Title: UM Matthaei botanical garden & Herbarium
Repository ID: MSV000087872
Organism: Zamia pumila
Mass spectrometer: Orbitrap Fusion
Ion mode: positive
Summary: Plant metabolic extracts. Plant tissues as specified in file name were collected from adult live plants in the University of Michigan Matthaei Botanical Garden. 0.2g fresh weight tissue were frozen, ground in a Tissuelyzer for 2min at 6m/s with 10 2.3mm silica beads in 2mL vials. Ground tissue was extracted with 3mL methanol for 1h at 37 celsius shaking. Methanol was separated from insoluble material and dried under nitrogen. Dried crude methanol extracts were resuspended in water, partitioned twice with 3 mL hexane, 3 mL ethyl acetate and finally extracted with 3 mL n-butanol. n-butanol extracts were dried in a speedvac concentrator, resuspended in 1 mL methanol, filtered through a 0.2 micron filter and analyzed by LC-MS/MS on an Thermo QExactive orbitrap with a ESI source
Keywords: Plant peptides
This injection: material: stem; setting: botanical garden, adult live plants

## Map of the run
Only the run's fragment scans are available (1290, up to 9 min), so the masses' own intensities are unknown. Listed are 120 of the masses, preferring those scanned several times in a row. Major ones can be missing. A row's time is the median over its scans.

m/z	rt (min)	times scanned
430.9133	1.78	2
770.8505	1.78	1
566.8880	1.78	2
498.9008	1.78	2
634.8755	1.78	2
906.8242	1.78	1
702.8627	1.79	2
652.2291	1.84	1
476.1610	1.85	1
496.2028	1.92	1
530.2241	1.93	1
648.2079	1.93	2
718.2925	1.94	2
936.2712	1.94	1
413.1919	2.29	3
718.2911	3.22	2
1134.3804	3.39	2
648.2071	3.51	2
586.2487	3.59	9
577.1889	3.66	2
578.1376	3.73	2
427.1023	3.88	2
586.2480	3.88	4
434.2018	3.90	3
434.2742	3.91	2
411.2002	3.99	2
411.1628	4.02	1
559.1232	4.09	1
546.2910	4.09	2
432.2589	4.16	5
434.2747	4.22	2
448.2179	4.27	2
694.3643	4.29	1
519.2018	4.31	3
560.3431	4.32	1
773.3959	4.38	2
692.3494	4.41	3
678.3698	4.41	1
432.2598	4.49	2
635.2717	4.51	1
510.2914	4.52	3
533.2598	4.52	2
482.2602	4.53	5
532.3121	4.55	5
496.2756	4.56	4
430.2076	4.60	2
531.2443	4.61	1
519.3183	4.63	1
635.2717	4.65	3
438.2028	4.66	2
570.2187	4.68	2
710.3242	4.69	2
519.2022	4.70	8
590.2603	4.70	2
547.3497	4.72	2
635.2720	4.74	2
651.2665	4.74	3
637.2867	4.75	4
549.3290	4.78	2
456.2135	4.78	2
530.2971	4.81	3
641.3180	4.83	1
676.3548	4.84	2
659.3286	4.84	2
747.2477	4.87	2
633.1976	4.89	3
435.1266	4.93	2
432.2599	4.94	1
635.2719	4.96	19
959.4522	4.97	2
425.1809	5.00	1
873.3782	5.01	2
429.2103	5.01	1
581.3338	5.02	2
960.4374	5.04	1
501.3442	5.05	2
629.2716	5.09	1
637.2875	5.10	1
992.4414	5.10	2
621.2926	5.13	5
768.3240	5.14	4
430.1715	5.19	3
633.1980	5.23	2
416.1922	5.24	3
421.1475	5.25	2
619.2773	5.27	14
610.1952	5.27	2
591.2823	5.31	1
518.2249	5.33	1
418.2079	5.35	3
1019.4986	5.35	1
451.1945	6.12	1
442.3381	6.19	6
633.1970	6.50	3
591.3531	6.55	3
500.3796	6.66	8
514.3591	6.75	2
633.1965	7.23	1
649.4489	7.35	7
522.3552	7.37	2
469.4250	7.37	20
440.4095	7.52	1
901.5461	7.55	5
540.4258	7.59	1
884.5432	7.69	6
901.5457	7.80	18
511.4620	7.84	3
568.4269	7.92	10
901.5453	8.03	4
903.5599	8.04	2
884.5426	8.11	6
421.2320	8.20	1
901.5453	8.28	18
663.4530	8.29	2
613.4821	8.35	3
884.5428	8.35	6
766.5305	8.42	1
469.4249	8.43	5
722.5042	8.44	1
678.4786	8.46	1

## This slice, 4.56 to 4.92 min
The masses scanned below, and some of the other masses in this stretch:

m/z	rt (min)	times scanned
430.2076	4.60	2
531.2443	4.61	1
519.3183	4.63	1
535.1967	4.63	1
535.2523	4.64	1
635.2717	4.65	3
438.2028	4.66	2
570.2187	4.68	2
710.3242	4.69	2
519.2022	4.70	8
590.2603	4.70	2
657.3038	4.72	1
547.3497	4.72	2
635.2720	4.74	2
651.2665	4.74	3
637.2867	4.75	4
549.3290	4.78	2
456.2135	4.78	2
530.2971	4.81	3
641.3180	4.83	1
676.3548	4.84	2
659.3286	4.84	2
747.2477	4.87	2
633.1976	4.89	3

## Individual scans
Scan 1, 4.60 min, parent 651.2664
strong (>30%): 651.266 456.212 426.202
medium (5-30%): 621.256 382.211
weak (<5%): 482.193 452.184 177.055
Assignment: Ion formula probably C33H39N4O10+. A better scan would help confirm this.
Annotated peaks:
382.211: C22H28N3O3+
426.202: C23H28N3O5+
456.212: C24H30N3O6+ (C9H9NO4 lost)
482.193: C25H28N3O7+ (C8H11NO3 lost)
621.256: C32H37N4O9+ (CH2O lost)
651.266: C33H39N4O10+ precursor

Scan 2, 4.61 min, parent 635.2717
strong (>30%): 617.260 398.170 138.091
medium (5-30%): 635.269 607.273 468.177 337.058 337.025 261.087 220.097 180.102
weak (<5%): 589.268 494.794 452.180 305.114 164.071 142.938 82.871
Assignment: C33H39N4O9+; most likely C33H38N4O9 as [M+H]+. No structure assigned. A better scan would help confirm this.
Annotated peaks:
138.091: C8H12NO+
180.102: C10H14NO2+
220.097: C12H14NO3+
261.087: C13H13N2O4+
305.114: C15H17N2O5+
398.170: C21H24N3O5+
468.177: C24H26N3O7+ (C9H13NO2 lost)
589.268: C32H37N4O7+ (CH2O2 lost)
617.260: C33H37N4O8+ (H2O lost)
635.269: C33H39N4O9+ precursor

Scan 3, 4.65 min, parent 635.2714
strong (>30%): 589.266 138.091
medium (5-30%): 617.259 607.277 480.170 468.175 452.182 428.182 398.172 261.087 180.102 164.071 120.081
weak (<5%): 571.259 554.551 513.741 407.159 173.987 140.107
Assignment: Ion formula probably C33H39N4O9+.
Annotated peaks:
120.081: C8H10N+
138.091: C8H12NO+
164.071: C9H10NO2+
180.102: C10H14NO2+
261.087: C13H13N2O4+
398.172: C21H24N3O5+
428.182: C22H26N3O6+
452.182: C24H26N3O6+ (C9H13NO3 lost)
468.175: C24H26N3O7+ (C9H13NO2 lost)
571.259: C32H35N4O6+ (CH2O2 + H2O lost)
589.266: C32H37N4O7+ (CH2O2 lost)
607.277: C32H39N4O8+ (CO lost)
617.259: C33H37N4O8+ (H2O lost)

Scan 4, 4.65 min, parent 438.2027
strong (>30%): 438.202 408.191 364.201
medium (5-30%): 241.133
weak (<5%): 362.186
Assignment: Ion formula probably C24H28N3O5+.
Annotated peaks:
241.133: C15H17N2O+ (C9H11NO4 lost)
364.201: C22H26N3O2+ (C2H2O3 lost)
408.191: C23H26N3O4+ (CH2O lost)
438.202: C24H28N3O5+ precursor

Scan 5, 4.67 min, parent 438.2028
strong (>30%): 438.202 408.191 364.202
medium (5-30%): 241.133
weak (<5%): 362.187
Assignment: Ion formula probably C24H28N3O5+.
Annotated peaks:
241.133: C15H17N2O+ (C9H11NO4 lost)
364.202: C22H26N3O2+ (C2H2O3 lost)
408.191: C23H26N3O4+ (CH2O lost)
438.202: C24H28N3O5+ precursor

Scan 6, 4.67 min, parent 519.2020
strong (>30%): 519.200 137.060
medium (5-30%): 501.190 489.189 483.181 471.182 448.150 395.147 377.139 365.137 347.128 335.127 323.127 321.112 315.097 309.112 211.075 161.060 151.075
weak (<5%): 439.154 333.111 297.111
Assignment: Ion formula C30H31O8+; adduct and structure open.
Annotated peaks:
137.060: C8H9O2+
151.075: C9H11O2+
161.060: C10H9O2+
211.075: C14H11O2+
297.111: C18H17O4+
309.112: C19H17O4+
321.112: C20H17O4+ (C10H14O4 lost)
323.127: C20H19O4+ (C10H12O4 lost)
333.111: C21H17O4+ (C9H14O4 lost)
335.127: C21H19O4+ (C9H12O4 lost)
347.128: C22H19O4+ (C8H12O4 lost)
365.137: C22H21O5+ (C8H10O3 lost)
377.139: C23H21O5+ (C7H10O3 lost)
439.154: C28H23O5+
471.182: C29H27O6+ (CH4O2 lost)
483.181: C30H27O6+ (2 H2O lost)
489.189: C29H29O7+ (CH2O lost)
501.190: C30H29O7+ (H2O lost)
519.200: C30H31O8+ precursor

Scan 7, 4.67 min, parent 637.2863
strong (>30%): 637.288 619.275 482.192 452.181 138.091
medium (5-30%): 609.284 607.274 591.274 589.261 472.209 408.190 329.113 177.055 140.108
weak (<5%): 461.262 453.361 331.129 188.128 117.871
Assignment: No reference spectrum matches. Candidate ion formulas, none certain: C33H41N4O9+, score 0.20; C31H40F3N4O7+, score 0.11. Precursor loses H2O to 619.275. By mass alone: 140.108 C8H14NO+.

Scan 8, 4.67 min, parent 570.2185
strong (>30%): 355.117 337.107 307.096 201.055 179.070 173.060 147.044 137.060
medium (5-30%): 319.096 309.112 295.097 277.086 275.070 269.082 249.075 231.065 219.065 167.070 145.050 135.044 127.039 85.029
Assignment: C26H36NO13+; most likely C26H32O13 as [M+NH4]+. No structure assigned. Class: Lignan glycosides.
Annotated peaks:
85.029: C4H5O2+
127.039: C6H7O3+
135.044: C8H7O2+
137.060: C8H9O2+
145.050: C6H9O4+
147.044: C9H7O2+
167.070: C9H11O3+
173.060: C11H9O2+
179.070: C10H11O3+
201.055: C12H9O3+
219.065: C12H11O4+
231.065: C13H11O4+
249.075: C13H13O5+
269.082: C16H13O4+
275.070: C18H11O3+
277.086: C18H13O3+
295.097: C18H15O4+
307.096: C19H15O4+
309.112: C19H17O4+

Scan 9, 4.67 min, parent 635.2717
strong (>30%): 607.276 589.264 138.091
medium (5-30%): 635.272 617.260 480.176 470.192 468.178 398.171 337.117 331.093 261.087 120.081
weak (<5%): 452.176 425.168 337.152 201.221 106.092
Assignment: Ion formula probably C33H39N4O9+.
Annotated peaks:
120.081: C8H10N+
138.091: C8H12NO+
261.087: C13H13N2O4+
331.093: C16H15N2O6+
398.171: C21H24N3O5+
468.178: C24H26N3O7+ (C9H13NO2 lost)
470.192: C24H28N3O7+ (C9H11NO2 lost)
480.176: C25H26N3O7+ (C8H13NO2 lost)
589.264: C32H37N4O7+ (CH2O2 lost)
607.276: C32H39N4O8+ (CO lost)
617.260: C33H37N4O8+ (H2O lost)
635.272: C33H39N4O9+ precursor

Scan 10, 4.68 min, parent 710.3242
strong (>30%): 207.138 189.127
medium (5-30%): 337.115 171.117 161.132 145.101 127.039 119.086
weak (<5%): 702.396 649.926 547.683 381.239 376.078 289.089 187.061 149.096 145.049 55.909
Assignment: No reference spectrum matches. Candidate ion formulas, none certain: C31H52NO17+, score 0.55. If right, neutral C31H48O17, [M+NH4]+. If C31H52NO17+: assigned ions: 207.138 C13H19O2+, 189.127 C13H17O+, 171.117 C13H15+, 161.132 C12H17+, 149.096 C10H13O+, 145.101 C11H13+, 127.039 C6H7O3+, 119.086 C9H11+.

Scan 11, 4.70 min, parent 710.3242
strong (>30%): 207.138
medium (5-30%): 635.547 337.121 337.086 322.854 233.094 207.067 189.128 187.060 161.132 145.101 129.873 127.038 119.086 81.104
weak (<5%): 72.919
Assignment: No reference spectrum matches. No confident formula. By mass alone: 161.132 C12H17+, 145.101 C11H13+, 119.086 C9H11+.

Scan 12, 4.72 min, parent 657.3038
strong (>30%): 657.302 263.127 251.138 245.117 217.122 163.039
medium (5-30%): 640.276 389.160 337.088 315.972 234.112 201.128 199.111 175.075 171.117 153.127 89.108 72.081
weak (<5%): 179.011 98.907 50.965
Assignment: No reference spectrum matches. Candidate ion formulas, none certain: C34H45N2O11+, score 0.12. By mass alone: 171.117 C13H15+, 89.108 C4H13N2+, 72.081 C4H10N+.

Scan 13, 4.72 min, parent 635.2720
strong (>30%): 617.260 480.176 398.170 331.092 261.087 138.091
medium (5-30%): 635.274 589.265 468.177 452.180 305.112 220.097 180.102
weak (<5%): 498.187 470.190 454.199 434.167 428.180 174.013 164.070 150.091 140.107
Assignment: C33H39N4O9+; most likely C33H38N4O9 as [M+H]+. No structure assigned.
Annotated peaks:
138.091: C8H12NO+
140.107: C8H14NO+
164.070: C9H10NO2+
180.102: C10H14NO2+
220.097: C12H14NO3+
261.087: C13H13N2O4+
305.112: C15H17N2O5+
331.092: C16H15N2O6+
398.170: C21H24N3O5+
468.177: C24H26N3O7+ (C9H13NO2 lost)
470.190: C24H28N3O7+ (C9H11NO2 lost)
480.176: C25H26N3O7+ (C8H13NO2 lost)
498.187: C25H28N3O8+ (C8H11NO lost)
589.265: C32H37N4O7+ (CH2O2 lost)
617.260: C33H37N4O8+ (H2O lost)
635.274: C33H39N4O9+ precursor

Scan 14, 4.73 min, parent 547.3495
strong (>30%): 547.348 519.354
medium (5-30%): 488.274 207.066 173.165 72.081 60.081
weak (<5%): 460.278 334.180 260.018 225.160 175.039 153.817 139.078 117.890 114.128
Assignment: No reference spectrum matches. Candidate ion formulas, none certain: C29H47N4O6+, score 0.14. Precursor loses CO to 519.354. By mass alone: 173.165 C9H21N2O+, 114.128 C7H16N+, 72.081 C4H10N+, 60.081 C3H10N+.

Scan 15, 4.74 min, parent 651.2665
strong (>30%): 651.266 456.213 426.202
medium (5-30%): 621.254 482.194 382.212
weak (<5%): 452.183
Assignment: Ion formula probably C33H39N4O10+. A better scan would help confirm this.
Annotated peaks:
382.212: C22H28N3O3+
426.202: C23H28N3O5+
456.213: C24H30N3O6+ (C9H9NO4 lost)
482.194: C25H28N3O7+ (C8H11NO3 lost)
621.254: C32H37N4O9+ (CH2O lost)
651.266: C33H39N4O10+ precursor

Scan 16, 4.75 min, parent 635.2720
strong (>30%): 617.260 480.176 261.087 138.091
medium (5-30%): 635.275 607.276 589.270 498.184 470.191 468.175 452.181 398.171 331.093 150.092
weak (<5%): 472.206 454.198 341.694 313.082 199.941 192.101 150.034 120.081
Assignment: C33H39N4O9+; most likely C33H38N4O9 as [M+H]+. No structure assigned.
Annotated peaks:
138.091: C8H12NO+
150.092: C9H12NO+
192.101: C11H14NO2+
261.087: C13H13N2O4+
313.082: C16H13N2O5+
331.093: C16H15N2O6+
398.171: C21H24N3O5+
452.181: C24H26N3O6+ (C9H13NO3 lost)
454.198: C24H28N3O6+ (C9H11NO3 lost)
468.175: C24H26N3O7+ (C9H13NO2 lost)
470.191: C24H28N3O7+ (C9H11NO2 lost)
472.206: C24H30N3O7+ (C9H9NO2 lost)
480.176: C25H26N3O7+ (C8H13NO2 lost)
607.276: C32H39N4O8+ (CO lost)
617.260: C33H37N4O8+ (H2O lost)
635.275: C33H39N4O9+ precursor

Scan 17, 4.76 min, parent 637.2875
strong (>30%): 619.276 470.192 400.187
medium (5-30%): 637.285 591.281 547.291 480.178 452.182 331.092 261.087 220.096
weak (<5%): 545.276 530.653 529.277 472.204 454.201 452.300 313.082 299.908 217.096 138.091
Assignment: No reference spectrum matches. Candidate ion formulas, none certain: C33H41N4O9+, score 0.32. Precursor loses H2O to 619.276, CH2O2 to 591.281.

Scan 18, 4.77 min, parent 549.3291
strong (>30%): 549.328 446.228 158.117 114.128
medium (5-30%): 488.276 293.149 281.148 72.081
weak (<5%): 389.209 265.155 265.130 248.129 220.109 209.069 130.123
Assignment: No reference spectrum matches. No confident formula. By mass alone: 114.128 C7H16N+, 72.081 C4H10N+.

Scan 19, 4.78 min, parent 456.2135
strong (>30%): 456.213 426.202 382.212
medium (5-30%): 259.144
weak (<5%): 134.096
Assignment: Ion formula probably C24H30N3O6+. A better scan would help confirm this.
Annotated peaks:
259.144: C15H19N2O2+ (C9H11NO4 lost)
382.212: C22H28N3O3+ (C2H2O3 lost)
426.202: C23H28N3O5+ (CH2O lost)
456.213: C24H30N3O6+ precursor

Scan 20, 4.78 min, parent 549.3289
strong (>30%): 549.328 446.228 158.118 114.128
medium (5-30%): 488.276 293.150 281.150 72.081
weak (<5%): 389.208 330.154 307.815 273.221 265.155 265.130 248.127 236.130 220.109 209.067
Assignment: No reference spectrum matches. No confident formula. By mass alone: 114.128 C7H16N+, 72.081 C4H10N+.

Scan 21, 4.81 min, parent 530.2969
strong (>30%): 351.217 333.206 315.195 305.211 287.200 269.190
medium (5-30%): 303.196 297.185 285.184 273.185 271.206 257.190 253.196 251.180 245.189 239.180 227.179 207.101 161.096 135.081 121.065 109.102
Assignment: C26H44NO10+; most likely C26H40O10 as [M+NH4]+. No structure assigned. Class: Prenol lipids.
Annotated peaks:
109.102: C8H13+
121.065: C8H9O+
135.081: C9H11O+
161.096: C11H13O+
207.101: C12H15O3+
227.179: C17H23+
239.180: C18H23+
245.189: C17H25O+
251.180: C19H23+
253.196: C19H25+
257.190: C18H25O+
269.190: C19H25O+
271.206: C19H27O+
273.185: C18H25O2+
285.184: C19H25O2+
287.200: C19H27O2+
303.196: C19H27O3+
305.211: C19H29O3+
333.206: C20H29O4+ (C6H15NO6 lost)
351.217: C20H31O5+ (C6H13NO5 lost)

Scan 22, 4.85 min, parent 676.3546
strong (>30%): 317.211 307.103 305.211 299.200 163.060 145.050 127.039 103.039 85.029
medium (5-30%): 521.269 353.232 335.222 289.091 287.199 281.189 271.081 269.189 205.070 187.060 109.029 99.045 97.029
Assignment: C32H54NO14+; most likely C32H50O14 as [M+NH4]+. No structure assigned.
Annotated peaks:
85.029: C4H5O2+
97.029: C5H5O2+
99.045: C5H7O2+
103.039: C4H7O3+
109.029: C6H5O2+
127.039: C6H7O3+
145.050: C6H9O4+
163.060: C6H11O5+
187.060: C8H11O5+
205.070: C8H13O6+
269.189: C19H25O+
271.081: C12H15O7+
281.189: C20H25O+
289.091: C12H17O8+
299.200: C20H27O2+
305.211: C19H29O3+
307.103: C12H19O9+
317.211: C20H29O3+
335.222: C20H31O4+
353.232: C20H33O5+

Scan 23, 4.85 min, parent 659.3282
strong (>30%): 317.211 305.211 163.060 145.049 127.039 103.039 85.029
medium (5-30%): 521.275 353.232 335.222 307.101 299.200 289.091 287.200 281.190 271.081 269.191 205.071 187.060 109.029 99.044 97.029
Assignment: Comes out with scan 22, and together they fit one molecule, C32H50O14, as [M+NH4]+ there and [M+H]+ here. The ion is then C32H51O14+.
Annotated peaks:
85.029: C4H5O2+
97.029: C5H5O2+
99.044: C5H7O2+
103.039: C4H7O3+
109.029: C6H5O2+
127.039: C6H7O3+
145.049: C6H9O4+
163.060: C6H11O5+
187.060: C8H11O5+
205.071: C8H13O6+
269.191: C19H25O+
271.081: C12H15O7+
281.190: C20H25O+
287.200: C19H27O2+
289.091: C12H17O8+
299.200: C20H27O2+
305.211: C19H29O3+
307.101: C12H19O9+
317.211: C20H29O3+
335.222: C20H31O4+
353.232: C20H33O5+
521.275: C28H41O9+ (C4H10O5 lost)

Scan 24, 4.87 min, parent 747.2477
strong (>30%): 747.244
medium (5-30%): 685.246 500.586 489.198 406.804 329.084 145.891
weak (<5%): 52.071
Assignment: Ion formula probably C34H44NaO17+.
Annotated peaks:
329.084: C12H18NaO9+
489.198: C22H33O12+
685.246: C33H42NaO14+ (CH2O3 lost)
747.244: C34H44NaO17+ precursor

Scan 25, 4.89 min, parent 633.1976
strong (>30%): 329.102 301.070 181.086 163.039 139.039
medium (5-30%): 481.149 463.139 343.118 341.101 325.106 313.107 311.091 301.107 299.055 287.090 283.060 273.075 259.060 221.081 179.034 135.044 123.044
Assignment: C34H33O12+; most likely C34H32O12 as [M+H]+. No structure assigned.
Annotated peaks:
123.044: C7H7O2+
135.044: C8H7O2+
139.039: C7H7O3+
163.039: C9H7O3+
179.034: C9H7O4+
181.086: C10H13O3+
221.081: C12H13O4+
259.060: C14H11O5+
273.075: C15H13O5+
283.060: C16H11O5+
299.055: C16H11O6+
301.070: C16H13O6+
301.107: C17H17O5+
311.091: C18H15O5+
313.107: C18H17O5+
325.106: C19H17O5+
329.102: C18H17O6+
341.101: C19H17O6+
343.118: C19H19O6+
463.139: C26H23O8+ (C8H10O4 lost)
481.149: C26H25O9+ (C8H8O3 lost)

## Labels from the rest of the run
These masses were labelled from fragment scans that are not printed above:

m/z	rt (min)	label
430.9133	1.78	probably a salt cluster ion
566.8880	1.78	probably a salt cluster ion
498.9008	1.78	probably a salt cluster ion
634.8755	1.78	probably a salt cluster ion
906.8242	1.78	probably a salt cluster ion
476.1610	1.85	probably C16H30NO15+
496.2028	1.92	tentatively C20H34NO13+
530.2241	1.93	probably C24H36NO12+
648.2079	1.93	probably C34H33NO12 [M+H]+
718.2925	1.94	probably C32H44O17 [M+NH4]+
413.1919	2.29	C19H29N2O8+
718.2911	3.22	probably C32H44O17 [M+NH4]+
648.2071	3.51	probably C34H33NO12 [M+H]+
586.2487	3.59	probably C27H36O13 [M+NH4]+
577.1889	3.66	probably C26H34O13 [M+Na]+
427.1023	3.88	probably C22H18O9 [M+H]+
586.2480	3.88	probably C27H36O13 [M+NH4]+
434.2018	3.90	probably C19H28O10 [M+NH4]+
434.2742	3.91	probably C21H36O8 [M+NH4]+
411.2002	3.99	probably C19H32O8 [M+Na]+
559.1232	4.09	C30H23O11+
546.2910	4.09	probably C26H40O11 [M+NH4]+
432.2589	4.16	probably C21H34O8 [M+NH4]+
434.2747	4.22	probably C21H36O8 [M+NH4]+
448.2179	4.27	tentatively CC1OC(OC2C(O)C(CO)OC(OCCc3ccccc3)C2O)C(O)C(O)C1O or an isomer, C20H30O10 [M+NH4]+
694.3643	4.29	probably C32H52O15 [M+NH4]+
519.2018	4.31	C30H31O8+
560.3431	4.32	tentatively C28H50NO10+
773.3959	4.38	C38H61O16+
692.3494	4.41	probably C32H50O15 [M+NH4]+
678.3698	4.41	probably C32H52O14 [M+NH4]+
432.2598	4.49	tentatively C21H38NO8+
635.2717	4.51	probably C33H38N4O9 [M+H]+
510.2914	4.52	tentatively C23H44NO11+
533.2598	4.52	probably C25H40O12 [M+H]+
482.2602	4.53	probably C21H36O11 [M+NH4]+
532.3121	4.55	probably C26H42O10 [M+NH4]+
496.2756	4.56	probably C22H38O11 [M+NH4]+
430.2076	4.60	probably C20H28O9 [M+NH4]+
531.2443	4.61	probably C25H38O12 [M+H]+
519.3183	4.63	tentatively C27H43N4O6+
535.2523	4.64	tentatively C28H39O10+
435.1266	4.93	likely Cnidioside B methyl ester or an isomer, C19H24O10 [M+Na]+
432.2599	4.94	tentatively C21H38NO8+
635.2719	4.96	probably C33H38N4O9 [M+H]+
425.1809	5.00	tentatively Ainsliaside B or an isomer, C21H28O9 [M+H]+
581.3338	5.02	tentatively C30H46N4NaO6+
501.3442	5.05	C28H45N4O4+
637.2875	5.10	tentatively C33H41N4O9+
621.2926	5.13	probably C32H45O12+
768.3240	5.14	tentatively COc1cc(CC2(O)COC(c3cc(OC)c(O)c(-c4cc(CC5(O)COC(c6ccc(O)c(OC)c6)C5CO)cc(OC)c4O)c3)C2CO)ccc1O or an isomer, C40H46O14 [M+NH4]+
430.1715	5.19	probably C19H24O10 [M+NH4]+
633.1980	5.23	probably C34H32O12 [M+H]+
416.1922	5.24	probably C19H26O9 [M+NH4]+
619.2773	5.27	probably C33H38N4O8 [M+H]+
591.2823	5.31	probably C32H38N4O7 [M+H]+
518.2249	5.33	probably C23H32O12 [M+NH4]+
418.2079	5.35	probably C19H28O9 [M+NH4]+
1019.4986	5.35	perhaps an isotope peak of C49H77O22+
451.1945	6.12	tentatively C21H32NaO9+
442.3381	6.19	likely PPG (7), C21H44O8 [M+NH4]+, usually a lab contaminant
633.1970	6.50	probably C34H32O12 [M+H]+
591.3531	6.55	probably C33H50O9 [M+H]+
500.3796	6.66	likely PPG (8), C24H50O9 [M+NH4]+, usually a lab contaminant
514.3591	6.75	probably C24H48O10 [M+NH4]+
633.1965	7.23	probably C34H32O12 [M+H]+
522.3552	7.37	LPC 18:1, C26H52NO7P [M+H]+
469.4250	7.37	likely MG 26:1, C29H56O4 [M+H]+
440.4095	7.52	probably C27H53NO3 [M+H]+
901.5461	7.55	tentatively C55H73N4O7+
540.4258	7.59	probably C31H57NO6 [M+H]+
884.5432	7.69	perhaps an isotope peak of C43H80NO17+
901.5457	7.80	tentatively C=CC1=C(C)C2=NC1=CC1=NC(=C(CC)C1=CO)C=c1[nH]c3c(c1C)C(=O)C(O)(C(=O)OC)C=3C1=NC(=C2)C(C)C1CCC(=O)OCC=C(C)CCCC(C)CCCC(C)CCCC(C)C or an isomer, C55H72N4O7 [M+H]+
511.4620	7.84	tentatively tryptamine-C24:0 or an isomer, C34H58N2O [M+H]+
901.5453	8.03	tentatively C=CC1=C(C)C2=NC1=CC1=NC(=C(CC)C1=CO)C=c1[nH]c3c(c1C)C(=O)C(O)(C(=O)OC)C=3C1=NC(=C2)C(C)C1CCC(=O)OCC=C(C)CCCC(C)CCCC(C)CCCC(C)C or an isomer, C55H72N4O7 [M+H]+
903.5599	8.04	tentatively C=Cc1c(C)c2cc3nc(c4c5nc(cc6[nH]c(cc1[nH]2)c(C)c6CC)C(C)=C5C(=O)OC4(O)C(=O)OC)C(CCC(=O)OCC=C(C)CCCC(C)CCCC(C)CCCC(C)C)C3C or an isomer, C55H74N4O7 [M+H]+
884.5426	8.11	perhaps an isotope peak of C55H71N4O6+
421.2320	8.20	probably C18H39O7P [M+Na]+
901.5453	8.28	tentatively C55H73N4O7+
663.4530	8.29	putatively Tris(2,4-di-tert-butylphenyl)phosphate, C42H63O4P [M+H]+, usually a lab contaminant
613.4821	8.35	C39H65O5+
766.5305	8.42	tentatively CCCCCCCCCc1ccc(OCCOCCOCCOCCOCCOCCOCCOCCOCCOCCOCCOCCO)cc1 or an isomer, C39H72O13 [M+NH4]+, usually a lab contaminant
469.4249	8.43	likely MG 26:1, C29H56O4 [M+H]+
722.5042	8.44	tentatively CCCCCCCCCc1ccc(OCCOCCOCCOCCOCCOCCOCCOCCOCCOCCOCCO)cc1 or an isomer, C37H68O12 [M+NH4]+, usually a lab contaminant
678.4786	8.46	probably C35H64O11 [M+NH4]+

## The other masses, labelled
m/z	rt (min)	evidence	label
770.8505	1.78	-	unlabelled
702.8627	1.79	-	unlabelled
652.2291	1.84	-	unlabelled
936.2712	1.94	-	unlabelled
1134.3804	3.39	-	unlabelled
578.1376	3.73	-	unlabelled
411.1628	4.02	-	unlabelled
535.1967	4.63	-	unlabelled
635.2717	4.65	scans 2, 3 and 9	probably C33H38N4O9 [M+H]+
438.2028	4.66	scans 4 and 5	tentatively C24H28N3O5+
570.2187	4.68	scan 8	probably C26H32O13 [M+NH4]+
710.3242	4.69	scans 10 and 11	unlabelled
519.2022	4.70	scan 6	C30H31O8+
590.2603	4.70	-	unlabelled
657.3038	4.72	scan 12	unlabelled
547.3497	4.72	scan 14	unlabelled
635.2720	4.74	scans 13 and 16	probably C33H38N4O9 [M+H]+
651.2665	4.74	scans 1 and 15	tentatively C33H39N4O10+
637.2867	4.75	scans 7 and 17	unlabelled
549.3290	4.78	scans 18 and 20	unlabelled
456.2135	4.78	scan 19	tentatively C24H30N3O6+
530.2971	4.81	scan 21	probably C26H40O10 [M+NH4]+
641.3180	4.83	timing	probably [M+H-H2O]+ of the molecule that gives 676.3548 (C32H50O14)
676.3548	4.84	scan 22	probably C32H50O14 [M+NH4]+
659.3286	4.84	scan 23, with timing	probably [M+H]+ of the molecule that gives 676.3548 (C32H50O14)
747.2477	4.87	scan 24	tentatively C34H44NaO17+
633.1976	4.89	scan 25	probably C34H32O12 [M+H]+
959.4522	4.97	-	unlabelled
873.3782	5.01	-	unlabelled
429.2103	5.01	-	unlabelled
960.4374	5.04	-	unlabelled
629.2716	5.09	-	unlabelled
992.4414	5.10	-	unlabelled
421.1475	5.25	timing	probably [M+Na]+ of the molecule that gives 416.1922 (C19H26O9)
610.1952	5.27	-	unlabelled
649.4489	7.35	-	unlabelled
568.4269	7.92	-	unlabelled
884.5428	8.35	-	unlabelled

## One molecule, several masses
- At 4.84 min, 3 masses probably come from one molecule, C32H50O14: 676.3548 [M+NH4]+, 659.3286 [M+H]+ and 641.3180 [M+H-H2O]+.
- At 5.24 min, 2 masses probably come from one molecule, C19H26O9: 416.1922 [M+NH4]+ and 421.1475 [M+Na]+.